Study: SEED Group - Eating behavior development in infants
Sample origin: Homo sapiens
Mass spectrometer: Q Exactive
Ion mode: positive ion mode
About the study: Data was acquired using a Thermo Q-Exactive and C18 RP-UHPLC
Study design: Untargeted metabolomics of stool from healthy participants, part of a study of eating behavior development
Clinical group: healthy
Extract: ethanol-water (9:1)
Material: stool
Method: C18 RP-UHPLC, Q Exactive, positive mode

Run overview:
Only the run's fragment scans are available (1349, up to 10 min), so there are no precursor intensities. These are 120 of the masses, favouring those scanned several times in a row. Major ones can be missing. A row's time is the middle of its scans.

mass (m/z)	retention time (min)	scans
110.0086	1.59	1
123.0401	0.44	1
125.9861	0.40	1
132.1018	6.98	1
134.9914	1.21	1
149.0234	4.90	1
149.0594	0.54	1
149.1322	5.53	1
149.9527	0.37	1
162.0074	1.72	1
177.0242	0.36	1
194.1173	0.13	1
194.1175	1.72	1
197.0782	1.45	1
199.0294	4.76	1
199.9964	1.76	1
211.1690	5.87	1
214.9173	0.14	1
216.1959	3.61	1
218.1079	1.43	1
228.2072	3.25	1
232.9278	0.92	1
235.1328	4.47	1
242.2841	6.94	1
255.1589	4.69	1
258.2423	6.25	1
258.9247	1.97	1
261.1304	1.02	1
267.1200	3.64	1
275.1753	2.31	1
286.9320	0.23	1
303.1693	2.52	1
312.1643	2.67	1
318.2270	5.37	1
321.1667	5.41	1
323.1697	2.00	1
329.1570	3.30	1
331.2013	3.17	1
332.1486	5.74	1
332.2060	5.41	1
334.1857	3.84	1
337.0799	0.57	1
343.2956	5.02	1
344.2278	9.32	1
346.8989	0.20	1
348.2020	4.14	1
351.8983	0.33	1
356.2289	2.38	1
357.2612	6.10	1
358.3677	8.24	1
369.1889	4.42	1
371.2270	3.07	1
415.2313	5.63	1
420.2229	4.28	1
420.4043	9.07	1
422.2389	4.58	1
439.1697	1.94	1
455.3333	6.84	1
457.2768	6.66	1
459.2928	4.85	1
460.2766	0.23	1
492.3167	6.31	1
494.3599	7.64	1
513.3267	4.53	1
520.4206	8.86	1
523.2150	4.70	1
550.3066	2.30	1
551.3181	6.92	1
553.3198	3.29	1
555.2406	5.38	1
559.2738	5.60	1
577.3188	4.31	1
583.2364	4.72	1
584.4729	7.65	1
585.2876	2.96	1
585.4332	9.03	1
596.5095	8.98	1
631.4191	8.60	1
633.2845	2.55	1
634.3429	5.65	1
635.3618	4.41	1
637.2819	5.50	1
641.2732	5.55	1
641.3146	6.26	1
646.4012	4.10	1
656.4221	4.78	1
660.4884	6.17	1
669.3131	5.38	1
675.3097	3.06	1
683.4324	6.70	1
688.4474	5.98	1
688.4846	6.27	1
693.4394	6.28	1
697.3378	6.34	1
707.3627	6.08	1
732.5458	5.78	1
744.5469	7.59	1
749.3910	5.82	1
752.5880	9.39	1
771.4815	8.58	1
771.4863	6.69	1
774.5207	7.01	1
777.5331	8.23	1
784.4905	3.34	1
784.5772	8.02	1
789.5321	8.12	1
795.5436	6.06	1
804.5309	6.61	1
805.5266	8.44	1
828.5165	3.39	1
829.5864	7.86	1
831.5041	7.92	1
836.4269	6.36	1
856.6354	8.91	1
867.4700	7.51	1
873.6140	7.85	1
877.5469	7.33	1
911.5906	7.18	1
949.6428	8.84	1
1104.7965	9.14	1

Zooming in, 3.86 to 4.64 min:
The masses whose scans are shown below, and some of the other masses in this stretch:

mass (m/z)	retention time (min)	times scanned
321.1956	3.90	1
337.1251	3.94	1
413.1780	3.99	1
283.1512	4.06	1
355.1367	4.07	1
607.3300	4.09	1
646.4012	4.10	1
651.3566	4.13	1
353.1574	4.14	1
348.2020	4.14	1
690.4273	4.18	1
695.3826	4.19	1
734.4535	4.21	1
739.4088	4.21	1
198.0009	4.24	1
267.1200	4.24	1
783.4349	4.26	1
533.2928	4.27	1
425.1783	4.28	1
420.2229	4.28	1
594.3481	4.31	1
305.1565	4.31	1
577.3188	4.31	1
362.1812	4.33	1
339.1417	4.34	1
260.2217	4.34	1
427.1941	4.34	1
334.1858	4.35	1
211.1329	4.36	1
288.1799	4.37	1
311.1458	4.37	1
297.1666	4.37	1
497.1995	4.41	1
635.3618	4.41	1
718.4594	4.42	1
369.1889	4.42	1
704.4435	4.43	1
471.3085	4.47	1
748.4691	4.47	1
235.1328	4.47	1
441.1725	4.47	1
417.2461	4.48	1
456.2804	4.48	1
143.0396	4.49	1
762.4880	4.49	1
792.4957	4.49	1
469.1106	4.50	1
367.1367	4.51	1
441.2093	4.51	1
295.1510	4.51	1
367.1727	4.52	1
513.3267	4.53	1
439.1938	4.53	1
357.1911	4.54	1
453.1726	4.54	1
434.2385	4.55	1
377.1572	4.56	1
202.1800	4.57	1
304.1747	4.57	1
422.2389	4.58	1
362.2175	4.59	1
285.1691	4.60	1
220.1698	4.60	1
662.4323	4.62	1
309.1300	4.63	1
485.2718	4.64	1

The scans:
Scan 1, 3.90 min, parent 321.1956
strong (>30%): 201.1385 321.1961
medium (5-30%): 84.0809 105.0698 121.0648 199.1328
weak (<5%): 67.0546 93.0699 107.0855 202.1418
Ion formula probably C21H25N2O+. (p = 0.65).
Peaks:
321.1961: precursor
201.1385: C13H17N2+
121.0648: C8H9O+
107.0855: C8H11+
105.0698: C8H9+
93.0699: C7H9+
84.0809: C5H10N+

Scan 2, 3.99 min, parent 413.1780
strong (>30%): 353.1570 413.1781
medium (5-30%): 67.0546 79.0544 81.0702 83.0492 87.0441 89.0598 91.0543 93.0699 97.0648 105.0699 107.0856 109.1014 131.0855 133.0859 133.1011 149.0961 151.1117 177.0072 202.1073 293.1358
Ion formula probably C18H30NaO9+. This ion alone may not settle the call. (p = 0.65).
Peaks:
413.1781: precursor
353.1570: C16H26NaO7+ loss of C2H4O2
293.1358: C14H22NaO5+
151.1117: C10H15O+
149.0961: C10H13O+
131.0855: C10H11+
109.1014: C8H13+
107.0856: C8H11+
105.0699: C8H9+
97.0648: C6H9O+
93.0699: C7H9+
91.0543: C7H7+
89.0598: C4H9O2+
87.0441: C4H7O2+
83.0492: C5H7O+
81.0702: C6H9+
79.0544: C6H7+
67.0546: C5H7+

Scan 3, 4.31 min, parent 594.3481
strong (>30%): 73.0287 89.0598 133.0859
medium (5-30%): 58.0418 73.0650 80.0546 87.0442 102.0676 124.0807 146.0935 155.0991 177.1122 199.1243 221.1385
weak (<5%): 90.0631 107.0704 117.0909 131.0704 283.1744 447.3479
The ion is C26H53NNaO12+. This ion alone may not settle the call. (p = 0.96).
Peaks:
221.1385: C10H21O5+
177.1122: C8H17O4+
131.0704: C6H11O3+
117.0909: C6H13O2+
89.0598: C4H9O2+
87.0442: C4H7O2+
73.0650: C4H9O+
73.0287: C3H5O2+

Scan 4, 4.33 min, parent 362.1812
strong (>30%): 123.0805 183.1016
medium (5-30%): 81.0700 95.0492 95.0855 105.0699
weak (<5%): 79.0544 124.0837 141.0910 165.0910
Likely formula C16H24O8 ([M+NH4]+, ion C16H28NO8+). (p = 0.99).
Peaks:
183.1016: C10H15O3+
165.0910: C10H13O2+
141.0910: C8H13O2+
123.0805: C8H11O+
105.0699: C8H9+
95.0855: C7H11+
95.0492: C6H7O+
81.0700: C6H9+
79.0544: C6H7+

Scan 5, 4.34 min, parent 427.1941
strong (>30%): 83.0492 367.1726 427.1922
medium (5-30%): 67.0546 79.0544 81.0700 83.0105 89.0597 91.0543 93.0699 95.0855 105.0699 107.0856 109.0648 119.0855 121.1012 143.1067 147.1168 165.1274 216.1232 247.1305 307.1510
Likely formula C19H32O9 ([M+Na]+, ion C19H32NaO9+). (p = 0.97). Class: Carboxylic acids and derivatives.
Peaks:
427.1922: precursor
367.1726: C17H28NaO7+ loss of C2H4O2
307.1510: C15H24NaO5+
247.1305: C13H20NaO3+
165.1274: C11H17O+
147.1168: C11H15+
143.1067: C8H15O2+
121.1012: C9H13+
119.0855: C9H11+
109.0648: C7H9O+
107.0856: C8H11+
105.0699: C8H9+
95.0855: C7H11+
93.0699: C7H9+
91.0543: C7H7+
89.0597: C4H9O2+
83.0492: C5H7O+
83.0105: C2H4NaO2+
81.0700: C6H9+
79.0544: C6H7+
67.0546: C5H7+

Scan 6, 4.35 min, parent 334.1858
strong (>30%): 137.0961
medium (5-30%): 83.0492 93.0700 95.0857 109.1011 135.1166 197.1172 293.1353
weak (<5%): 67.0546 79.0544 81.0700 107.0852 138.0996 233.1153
Likely formula C15H24O7 ([M+NH4]+, ion C15H28NO7+). (p = 0.98).
Peaks:
197.1172: C11H17O3+
137.0961: C9H13O+
135.1166: C10H15+
109.1011: C8H13+
107.0852: C8H11+
95.0857: C7H11+
93.0700: C7H9+
83.0492: C5H7O+
67.0546: C5H7+
Candidates for C15H24O7 [M+NH4]+, with the chance of each:
(3,4-diacetyloxy-6-propan-2-yloxan-2-yl)methyl acetate, CC(=O)OCC1OC(C(C)C)CC(OC(C)=O)C1OC(C)=O (12%)
CC(=O)OC1OC(C(C)C)C(C)C(OC(C)=O)C1OC(C)=O (10%)
CC(=O)OC1C(C)OC(C(C)C)C(OC(C)=O)C1OC(C)=O (7%)
[(3R,4S,5S,6S)-4,5-diacetyloxy-6-butyloxan-3-yl] acetate, CCCCC1OCC(OC(C)=O)C(OC(C)=O)C1OC(C)=O (5%)
other (66%)

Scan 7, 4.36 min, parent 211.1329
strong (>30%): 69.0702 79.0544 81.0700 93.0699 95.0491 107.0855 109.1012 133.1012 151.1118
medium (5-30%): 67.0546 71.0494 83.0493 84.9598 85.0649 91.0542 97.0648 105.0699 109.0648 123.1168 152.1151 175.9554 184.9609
The ion is C12H19O3+. (p = 1.00).
Peaks:
151.1118: C10H15O+ loss of C2H4O2
123.1168: C9H15+ loss of C3H4O3
109.1012: C8H13+
109.0648: C7H9O+
107.0855: C8H11+
105.0699: C8H9+
97.0648: C6H9O+
95.0491: C6H7O+
93.0699: C7H9+
91.0542: C7H7+
85.0649: C5H9O+
83.0493: C5H7O+
81.0700: C6H9+
79.0544: C6H7+
71.0494: C4H7O+
69.0702: C5H9+
67.0546: C5H7+

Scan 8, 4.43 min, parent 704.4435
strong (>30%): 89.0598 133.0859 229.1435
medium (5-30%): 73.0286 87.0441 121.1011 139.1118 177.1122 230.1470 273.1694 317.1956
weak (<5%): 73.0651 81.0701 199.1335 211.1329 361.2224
Likely formula C32H62O15 ([M+NH4]+, ion C32H66NO15+). (p = 0.92).
Peaks:
361.2224: C18H33O7+
317.1956: C16H29O6+
273.1694: C14H25O5+
229.1435: C12H21O4+
177.1122: C8H17O4+
139.1118: C9H15O+
121.1011: C9H13+
89.0598: C4H9O2+
87.0441: C4H7O2+
73.0286: C3H5O2+
Candidates for C32H62O15 [M+NH4]+, with the chance of each:
O=C(O)CCCCCCCCC(=O)OCCOCCOCCOCCOCCOCCOCCOCCOCCOCCOCCO (in silico) (12%)
O=C(CCCCCCCCC(=O)OCCOCCOCCOCCOCCOCCO)OCCOCCOCCOCCOCCO (in silico) (4%)
other (84%)

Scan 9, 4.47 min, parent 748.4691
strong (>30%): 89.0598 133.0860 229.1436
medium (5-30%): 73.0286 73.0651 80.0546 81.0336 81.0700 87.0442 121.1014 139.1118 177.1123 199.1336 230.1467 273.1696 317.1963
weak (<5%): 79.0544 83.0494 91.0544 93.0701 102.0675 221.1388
Likely formula C34H66O16 ([M+NH4]+, ion C34H70NO16+). (p = 0.93).
Peaks:
317.1963: C16H29O6+
273.1696: C14H25O5+
229.1436: C12H21O4+
221.1388: C10H21O5+
199.1336: C11H19O3+
177.1123: C8H17O4+
139.1118: C9H15O+
121.1014: C9H13+
93.0701: C7H9+
91.0544: C7H7+
89.0598: C4H9O2+
87.0442: C4H7O2+
83.0494: C5H7O+
81.0700: C6H9+
81.0336: C5H5O+
79.0544: C6H7+
73.0651: C4H9O+
73.0286: C3H5O2+
Candidates for C34H66O16 [M+NH4]+, with the chance of each:
O=C(O)CCCCCCCCC(=O)OCCOCCOCCOCCOCCOCCOCCOCCOCCOCCOCCOCCO (in silico) (8%)
O=C(CCCCCCCCC(=O)OCCOCCOCCOCCOCCOCCO)OCCOCCOCCOCCOCCOCCO (in silico) (4%)
other (88%)

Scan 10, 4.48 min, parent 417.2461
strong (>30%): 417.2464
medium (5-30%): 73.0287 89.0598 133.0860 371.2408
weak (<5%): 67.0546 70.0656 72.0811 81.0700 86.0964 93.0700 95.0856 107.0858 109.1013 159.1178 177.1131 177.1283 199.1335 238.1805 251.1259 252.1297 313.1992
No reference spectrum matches. No formula scored well. Precursor loses CH2O2 to 371.2408. Fragments with one fitting formula: 109.1013 C8H13+, 107.0858 C8H11+, 95.0856 C7H11+, 93.0700 C7H9+, 89.0598 C4H9O2+, 86.0964 C5H12N+, 81.0700 C6H9+, 73.0287 C3H5O2+, 72.0811 C4H10N+, 70.0656 C4H8N+, 67.0546 C5H7+. Possible markers: 89.0598 (polyethylene glycol unit), 86.0964 (leucine or isoleucine immonium).

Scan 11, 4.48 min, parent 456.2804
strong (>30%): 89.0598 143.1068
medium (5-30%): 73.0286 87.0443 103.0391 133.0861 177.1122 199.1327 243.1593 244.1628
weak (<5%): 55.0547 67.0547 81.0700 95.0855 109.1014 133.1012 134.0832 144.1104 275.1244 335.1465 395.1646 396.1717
Likely formula C20H38O10 ([M+NH4]+, ion C20H42NO10+). (p = 0.75).
Peaks:
243.1593: C13H23O4+
199.1327: C11H19O3+
177.1122: C8H17O4+
143.1068: C8H15O2+
109.1014: C8H13+
103.0391: C4H7O3+
89.0598: C4H9O2+
87.0443: C4H7O2+
73.0286: C3H5O2+
67.0547: C5H7+
Candidates for C20H38O10 [M+NH4]+, with the chance of each:
CCCCCC(=O)OCCOCCOCCOCCOCCOCCOCC(=O)O (36%)
other (64%)

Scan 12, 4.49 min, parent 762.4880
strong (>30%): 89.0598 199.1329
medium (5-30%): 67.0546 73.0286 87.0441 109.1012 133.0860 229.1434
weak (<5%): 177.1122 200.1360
Ion formula probably C35H72NO16+. (p = 0.57).
Peaks:
229.1434: C12H21O4+
199.1329: C11H19O3+
177.1122: C8H17O4+
109.1012: C8H13+
89.0598: C4H9O2+
87.0441: C4H7O2+
73.0286: C3H5O2+
67.0546: C5H7+

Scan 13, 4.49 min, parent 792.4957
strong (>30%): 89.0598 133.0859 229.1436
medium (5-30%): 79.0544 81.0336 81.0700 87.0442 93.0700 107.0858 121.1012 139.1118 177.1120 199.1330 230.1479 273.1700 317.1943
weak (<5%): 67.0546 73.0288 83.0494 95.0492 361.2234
Likely formula C36H70O17 ([M+NH4]+, ion C36H74NO17+). (p = 0.83).
Peaks:
317.1943: C16H29O6+
273.1700: C14H25O5+
229.1436: C12H21O4+
199.1330: C11H19O3+
177.1120: C8H17O4+
139.1118: C9H15O+
121.1012: C9H13+
107.0858: C8H11+
95.0492: C6H7O+
93.0700: C7H9+
89.0598: C4H9O2+
87.0442: C4H7O2+
81.0700: C6H9+
81.0336: C5H5O+
79.0544: C6H7+
73.0288: C3H5O2+
67.0546: C5H7+
Candidates for C36H70O17 [M+NH4]+, with the chance of each:
O=C(O)CCCCCCCCC(=O)OCCOCCOCCOCCOCCOCCOCCOCCOCCOCCOCCOCCOCCO (in silico) (10%)
other (90%)

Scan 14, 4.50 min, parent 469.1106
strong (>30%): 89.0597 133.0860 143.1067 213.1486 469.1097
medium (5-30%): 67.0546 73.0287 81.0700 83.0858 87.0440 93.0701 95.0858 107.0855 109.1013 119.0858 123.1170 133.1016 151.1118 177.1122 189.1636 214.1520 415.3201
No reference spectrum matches. Ranked ion formulas (unconfirmed): C17H26O13P+ 0.46; C22H22NaO10+ 0.18; C24H21O10+ 0.17. Fragments with one fitting formula: 151.1118 C10H15O+, 143.1067 C8H15O2+, 123.1170 C9H15+, 119.0858 C9H11+, 109.1013 C8H13+, 107.0855 C8H11+, 95.0858 C7H11+, 93.0701 C7H9+, 89.0597 C4H9O2+, 87.0440 C4H7O2+, 83.0858 C6H11+, 81.0700 C6H9+, 73.0287 C3H5O2+, 67.0546 C5H7+. Possible markers: 89.0597 (polyethylene glycol unit).

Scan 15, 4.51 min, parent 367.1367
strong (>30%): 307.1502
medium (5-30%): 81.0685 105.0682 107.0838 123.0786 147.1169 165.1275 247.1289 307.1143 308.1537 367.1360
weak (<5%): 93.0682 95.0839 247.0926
Likely formula C16H24O8 ([M+Na]+, ion C16H24NaO8+). (p = 0.86).
Peaks:
367.1360: precursor
307.1143: C14H20NaO6+ loss of C2H4O2
165.1275: C11H17O+
147.1169: C11H15+
123.0786: C6H12NaO+
Candidates for C16H24O8 [M+Na]+, with the chance of each:
CC(=O)OC1C(C)C(C)C(OC(C)=O)C(OC(C)=O)C1OC(C)=O (20%)
[(2R,3S)-2,3,5-triacetyloxyoct-7-enyl] acetate, C=CCC(CC(OC(C)=O)C(COC(C)=O)OC(C)=O)OC(C)=O (5%)
(2,3,4-triacetyloxy-5-methylcyclohexyl)methyl acetate, CC(=O)OCC1CC(C)C(OC(C)=O)C(OC(C)=O)C1OC(C)=O (3%)
other (72%)

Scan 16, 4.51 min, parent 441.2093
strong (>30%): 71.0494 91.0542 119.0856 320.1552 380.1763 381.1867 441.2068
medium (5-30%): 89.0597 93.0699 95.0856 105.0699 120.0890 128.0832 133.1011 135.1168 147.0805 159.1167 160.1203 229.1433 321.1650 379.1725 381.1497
Likely formula C20H34O9 ([M+Na]+, ion C20H34NaO9+). (p = 0.91). Class: Carboxylic acids and derivatives.
Peaks:
441.2068: precursor
381.1867: C18H30NaO7+ loss of C2H4O2
379.1725: C18H28NaO7+ loss of C2H6O2
229.1433: C12H21O4+
159.1167: C12H15+
147.0805: C10H11O+
135.1168: C10H15+
119.0856: C9H11+
105.0699: C8H9+
95.0856: C7H11+
93.0699: C7H9+
91.0542: C7H7+
89.0597: C4H9O2+
71.0494: C4H7O+

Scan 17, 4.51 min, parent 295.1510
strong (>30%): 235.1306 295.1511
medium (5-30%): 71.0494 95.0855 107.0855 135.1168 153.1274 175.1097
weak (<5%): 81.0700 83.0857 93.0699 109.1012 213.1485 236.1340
Ion formula probably C14H24NaO5+. This ion alone may not settle the call. (p = 0.89).
Peaks:
295.1511: precursor
235.1306: C12H20NaO3+ loss of C2H4O2
213.1485: C12H21O3+ loss of C2H3NaO2
175.1097: C10H16NaO+
153.1274: C10H17O+
135.1168: C10H15+
109.1012: C8H13+
107.0855: C8H11+
95.0855: C7H11+
93.0699: C7H9+
83.0857: C6H11+
71.0494: C4H7O+

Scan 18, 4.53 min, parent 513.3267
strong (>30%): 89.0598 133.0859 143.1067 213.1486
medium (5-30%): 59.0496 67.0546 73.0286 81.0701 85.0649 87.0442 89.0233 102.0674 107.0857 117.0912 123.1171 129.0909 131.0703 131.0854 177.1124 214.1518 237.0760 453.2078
Ion formula probably C24H49O11+. (p = 0.65).
Peaks:
237.0760: C12H13O5+
213.1486: C12H21O3+
177.1124: C8H17O4+
143.1067: C8H15O2+
131.0854: C10H11+
131.0703: C6H11O3+
129.0909: C7H13O2+
123.1171: C9H15+
117.0912: C6H13O2+
107.0857: C8H11+
89.0598: C4H9O2+
89.0233: C3H5O3+
87.0442: C4H7O2+
85.0649: C5H9O+
81.0701: C6H9+
73.0286: C3H5O2+
67.0546: C5H7+
59.0496: C3H7O+
Candidates for C24H48O11 [M+H]+, with the chance of each:
CCCCCC(=O)OCCOCCOCCOCCOCCOCCOCCOCCOCCO (18%)
other (82%)

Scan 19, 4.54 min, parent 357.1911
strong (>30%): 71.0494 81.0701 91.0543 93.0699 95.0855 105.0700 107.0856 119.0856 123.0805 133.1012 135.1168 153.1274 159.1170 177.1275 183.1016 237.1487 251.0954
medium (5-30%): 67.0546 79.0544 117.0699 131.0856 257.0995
Likely formula C18H28O7 ([M+H]+, ion C18H29O7+). (p = 0.95).
Peaks:
237.1487: C14H21O3+
183.1016: C10H15O3+
177.1275: C12H17O+
159.1170: C12H15+
153.1274: C10H17O+
135.1168: C10H15+
131.0856: C10H11+
123.0805: C8H11O+
119.0856: C9H11+
117.0699: C9H9+
107.0856: C8H11+
105.0700: C8H9+
95.0855: C7H11+
93.0699: C7H9+
91.0543: C7H7+
81.0701: C6H9+
79.0544: C6H7+
71.0494: C4H7O+
67.0546: C5H7+

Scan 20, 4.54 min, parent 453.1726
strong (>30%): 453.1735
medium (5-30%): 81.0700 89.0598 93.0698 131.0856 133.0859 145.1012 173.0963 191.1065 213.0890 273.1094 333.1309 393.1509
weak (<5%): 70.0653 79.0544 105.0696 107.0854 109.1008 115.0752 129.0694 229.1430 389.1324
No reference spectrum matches. No formula scored well. Precursor loses C2H4O2 to 393.1509, C6H12O6 to 273.1094. Fragments with one fitting formula: 145.1012 C11H13+, 131.0856 C10H11+, 129.0694 C10H9+, 109.1008 C8H13+, 107.0854 C8H11+, 105.0696 C8H9+, 93.0698 C7H9+, 89.0598 C4H9O2+, 81.0700 C6H9+, 79.0544 C6H7+, 70.0653 C4H8N+. Possible markers: 89.0598 (polyethylene glycol unit), 70.0653 (proline immonium).

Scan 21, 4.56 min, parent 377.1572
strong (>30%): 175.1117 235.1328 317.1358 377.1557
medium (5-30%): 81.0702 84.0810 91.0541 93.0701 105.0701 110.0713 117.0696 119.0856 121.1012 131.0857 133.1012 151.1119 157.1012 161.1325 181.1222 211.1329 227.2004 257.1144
Likely formula C18H26O7 ([M+Na]+, ion C18H26NaO7+). (p = 0.98).
Peaks:
377.1557: precursor
317.1358: C16H22NaO5+ loss of C2H4O2
257.1144: C14H18NaO3+
235.1328: C14H19O3+
211.1329: C12H19O3+
181.1222: C11H17O2+
175.1117: C12H15O+
161.1325: C12H17+
157.1012: C12H13+
151.1119: C10H15O+
131.0857: C10H11+
121.1012: C9H13+
119.0856: C9H11+
117.0696: C9H9+
105.0701: C8H9+
93.0701: C7H9+
91.0541: C7H7+
81.0702: C6H9+
Candidates for C18H26O7 [M+Na]+, with the chance of each:
CC(=O)OCC(OC(C)=O)C(OC(C)=O)C1CC(C)=C(C)CC1C=O (33%)
COC(=O)C=CCCCCC1C(OC(C)=O)CC(OC(C)=O)C1C=O (3%)
COC(=O)CC=C(C)C(C)C1C=CC(OC(C)=O)C(COC(C)=O)O1 (3%)
other (61%)

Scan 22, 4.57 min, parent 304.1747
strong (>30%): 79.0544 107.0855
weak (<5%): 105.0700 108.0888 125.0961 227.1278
Likely formula C14H22O6 ([M+NH4]+, ion C14H26NO6+). (p = 0.93). Class: Carboxylic acids and derivatives.
Peaks:
107.0855: C8H11+
79.0544: C6H7+

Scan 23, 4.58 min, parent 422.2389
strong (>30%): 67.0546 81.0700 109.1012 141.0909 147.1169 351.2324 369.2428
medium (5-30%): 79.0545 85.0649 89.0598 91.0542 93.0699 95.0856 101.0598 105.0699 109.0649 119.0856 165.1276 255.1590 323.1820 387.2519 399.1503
Likely formula C19H32O9 ([M+NH4]+, ion C19H36NO9+). (p = 0.93).
Peaks:
255.1590: C14H23O4+
165.1276: C11H17O+
147.1169: C11H15+
141.0909: C8H13O2+
119.0856: C9H11+
109.1012: C8H13+
109.0649: C7H9O+
105.0699: C8H9+
101.0598: C5H9O2+
95.0856: C7H11+
93.0699: C7H9+
91.0542: C7H7+
89.0598: C4H9O2+
85.0649: C5H9O+
81.0700: C6H9+
79.0545: C6H7+
67.0546: C5H7+

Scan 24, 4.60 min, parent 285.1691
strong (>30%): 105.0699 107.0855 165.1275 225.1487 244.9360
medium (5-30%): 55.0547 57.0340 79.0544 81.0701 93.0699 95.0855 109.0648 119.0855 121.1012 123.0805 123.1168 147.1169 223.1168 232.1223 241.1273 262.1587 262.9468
Likely formula C15H24O5 ([M+H]+, ion C15H25O5+). (p = 0.94).
Peaks:
225.1487: C13H21O3+ loss of C2H4O2
165.1275: C11H17O+
147.1169: C11H15+
123.1168: C9H15+
123.0805: C8H11O+
121.1012: C9H13+
119.0855: C9H11+
109.0648: C7H9O+
107.0855: C8H11+
105.0699: C8H9+
95.0855: C7H11+
93.0699: C7H9+
81.0701: C6H9+
79.0544: C6H7+
57.0340: C3H5O+
55.0547: C4H7+

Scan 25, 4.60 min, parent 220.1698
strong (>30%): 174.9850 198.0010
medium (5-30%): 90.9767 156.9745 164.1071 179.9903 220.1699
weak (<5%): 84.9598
The ion is C14H22NO+. This scan alone may not settle the call. Some main peaks are unassigned, so the spectrum may be mixed.

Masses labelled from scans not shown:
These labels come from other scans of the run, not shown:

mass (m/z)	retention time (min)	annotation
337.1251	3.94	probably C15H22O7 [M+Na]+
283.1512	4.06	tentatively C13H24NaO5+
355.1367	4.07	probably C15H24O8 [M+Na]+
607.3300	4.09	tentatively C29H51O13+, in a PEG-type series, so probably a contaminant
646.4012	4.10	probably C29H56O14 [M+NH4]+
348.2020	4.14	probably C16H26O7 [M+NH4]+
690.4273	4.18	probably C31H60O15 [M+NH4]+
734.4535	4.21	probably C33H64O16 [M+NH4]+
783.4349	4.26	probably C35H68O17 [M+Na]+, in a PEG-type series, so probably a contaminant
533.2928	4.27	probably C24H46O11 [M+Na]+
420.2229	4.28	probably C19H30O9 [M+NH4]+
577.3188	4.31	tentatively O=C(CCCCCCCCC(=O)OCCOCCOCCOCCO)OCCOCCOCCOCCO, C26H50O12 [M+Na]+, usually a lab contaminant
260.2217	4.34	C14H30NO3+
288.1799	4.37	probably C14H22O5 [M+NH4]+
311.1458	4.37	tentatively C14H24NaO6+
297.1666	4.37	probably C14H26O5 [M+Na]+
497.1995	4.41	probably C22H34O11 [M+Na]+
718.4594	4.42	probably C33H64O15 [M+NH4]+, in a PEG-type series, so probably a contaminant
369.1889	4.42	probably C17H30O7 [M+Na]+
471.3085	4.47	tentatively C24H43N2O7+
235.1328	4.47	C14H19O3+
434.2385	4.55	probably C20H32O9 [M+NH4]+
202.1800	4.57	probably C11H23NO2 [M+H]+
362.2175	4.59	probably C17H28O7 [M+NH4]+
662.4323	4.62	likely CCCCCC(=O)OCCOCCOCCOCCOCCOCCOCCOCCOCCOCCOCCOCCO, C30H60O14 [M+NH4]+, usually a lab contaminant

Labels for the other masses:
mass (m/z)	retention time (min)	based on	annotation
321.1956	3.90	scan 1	tentatively C21H25N2O+
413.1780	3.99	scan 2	tentatively C18H30NaO9+
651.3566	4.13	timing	probably [M+Na]+ of the molecule that gives 646.4012 (C29H56O14)
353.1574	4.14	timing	probably [M+Na]+ of the molecule that gives 348.2020 (C16H26O7)
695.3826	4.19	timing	probably [M+Na]+ of the molecule that gives 690.4273 (C31H60O15)
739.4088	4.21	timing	probably [M+Na]+ of the molecule that gives 734.4535 (C33H64O16)
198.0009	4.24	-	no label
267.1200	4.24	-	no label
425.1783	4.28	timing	probably [M+Na]+ of the molecule that gives 420.2229 (C19H30O9)
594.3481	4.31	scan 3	probably C26H53NNaO12+
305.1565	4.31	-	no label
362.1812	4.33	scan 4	probably C16H24O8 [M+NH4]+
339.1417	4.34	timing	probably [M+Na]+ of the molecule that gives 334.1858 (C15H24O7)
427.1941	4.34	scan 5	probably C19H32O9 [M+Na]+
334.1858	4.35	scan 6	probably C15H24O7 [M+NH4]+
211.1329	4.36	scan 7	C12H19O3+
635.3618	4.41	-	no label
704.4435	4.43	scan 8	probably C32H62O15 [M+NH4]+
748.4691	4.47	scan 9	probably C34H66O16 [M+NH4]+
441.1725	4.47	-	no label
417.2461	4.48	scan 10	no label
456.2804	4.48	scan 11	probably C20H38O10 [M+NH4]+
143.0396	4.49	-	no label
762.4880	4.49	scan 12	tentatively C35H72NO16+, in a PEG-type series, so probably a contaminant
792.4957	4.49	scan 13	probably C36H70O17 [M+NH4]+
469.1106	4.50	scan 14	no label
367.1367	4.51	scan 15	probably C16H24O8 [M+Na]+
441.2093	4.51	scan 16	probably C20H34O9 [M+Na]+
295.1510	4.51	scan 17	tentatively C14H24NaO5+
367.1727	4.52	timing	probably [M+Na]+ of the molecule that gives 362.2175 (C17H28O7)
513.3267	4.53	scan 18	tentatively C24H49O11+
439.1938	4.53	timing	probably [M+Na]+ of the molecule that gives 434.2385 (C20H32O9)
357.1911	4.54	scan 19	probably C18H28O7 [M+H]+
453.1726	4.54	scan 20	no label
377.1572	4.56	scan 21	probably C18H26O7 [M+Na]+
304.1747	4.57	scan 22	probably C14H22O6 [M+NH4]+
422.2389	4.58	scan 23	probably C19H32O9 [M+NH4]+
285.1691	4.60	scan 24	probably C15H24O5 [M+H]+
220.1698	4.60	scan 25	probably C14H22NO+ (the spectrum may be mixed)
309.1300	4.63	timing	probably [M+Na]+ of the molecule that gives 304.1747 (C14H22O6)
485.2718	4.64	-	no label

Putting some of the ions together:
- At 4.10 min, 2 masses probably come from one molecule, C29H56O14: 646.4012 [M+NH4]+ and 651.3566 [M+Na]+.
- At 4.14 min, 2 masses probably come from one molecule, C16H26O7: 348.2020 [M+NH4]+ and 353.1574 [M+Na]+.
- At 4.18 min, 2 masses probably come from one molecule, C31H60O15: 690.4273 [M+NH4]+ and 695.3826 [M+Na]+.
- At 4.21 min, 2 masses probably come from one molecule, C33H64O16: 734.4535 [M+NH4]+ and 739.4088 [M+Na]+.
- At 4.28 min, 2 masses probably come from one molecule, C19H30O9: 420.2229 [M+NH4]+ and 425.1783 [M+Na]+.
- At 4.35 min, 2 masses probably come from one molecule, C15H24O7: 334.1858 [M+NH4]+ and 339.1417 [M+Na]+.
- At 4.55 min, 2 masses probably come from one molecule, C20H32O9: 434.2385 [M+NH4]+ and 439.1938 [M+Na]+.
- At 4.57 min, 2 masses probably come from one molecule, C14H22O6: 304.1747 [M+NH4]+ and 309.1300 [M+Na]+.
- At 4.59 min, 2 masses probably come from one molecule, C17H28O7: 362.2175 [M+NH4]+ and 367.1727 [M+Na]+.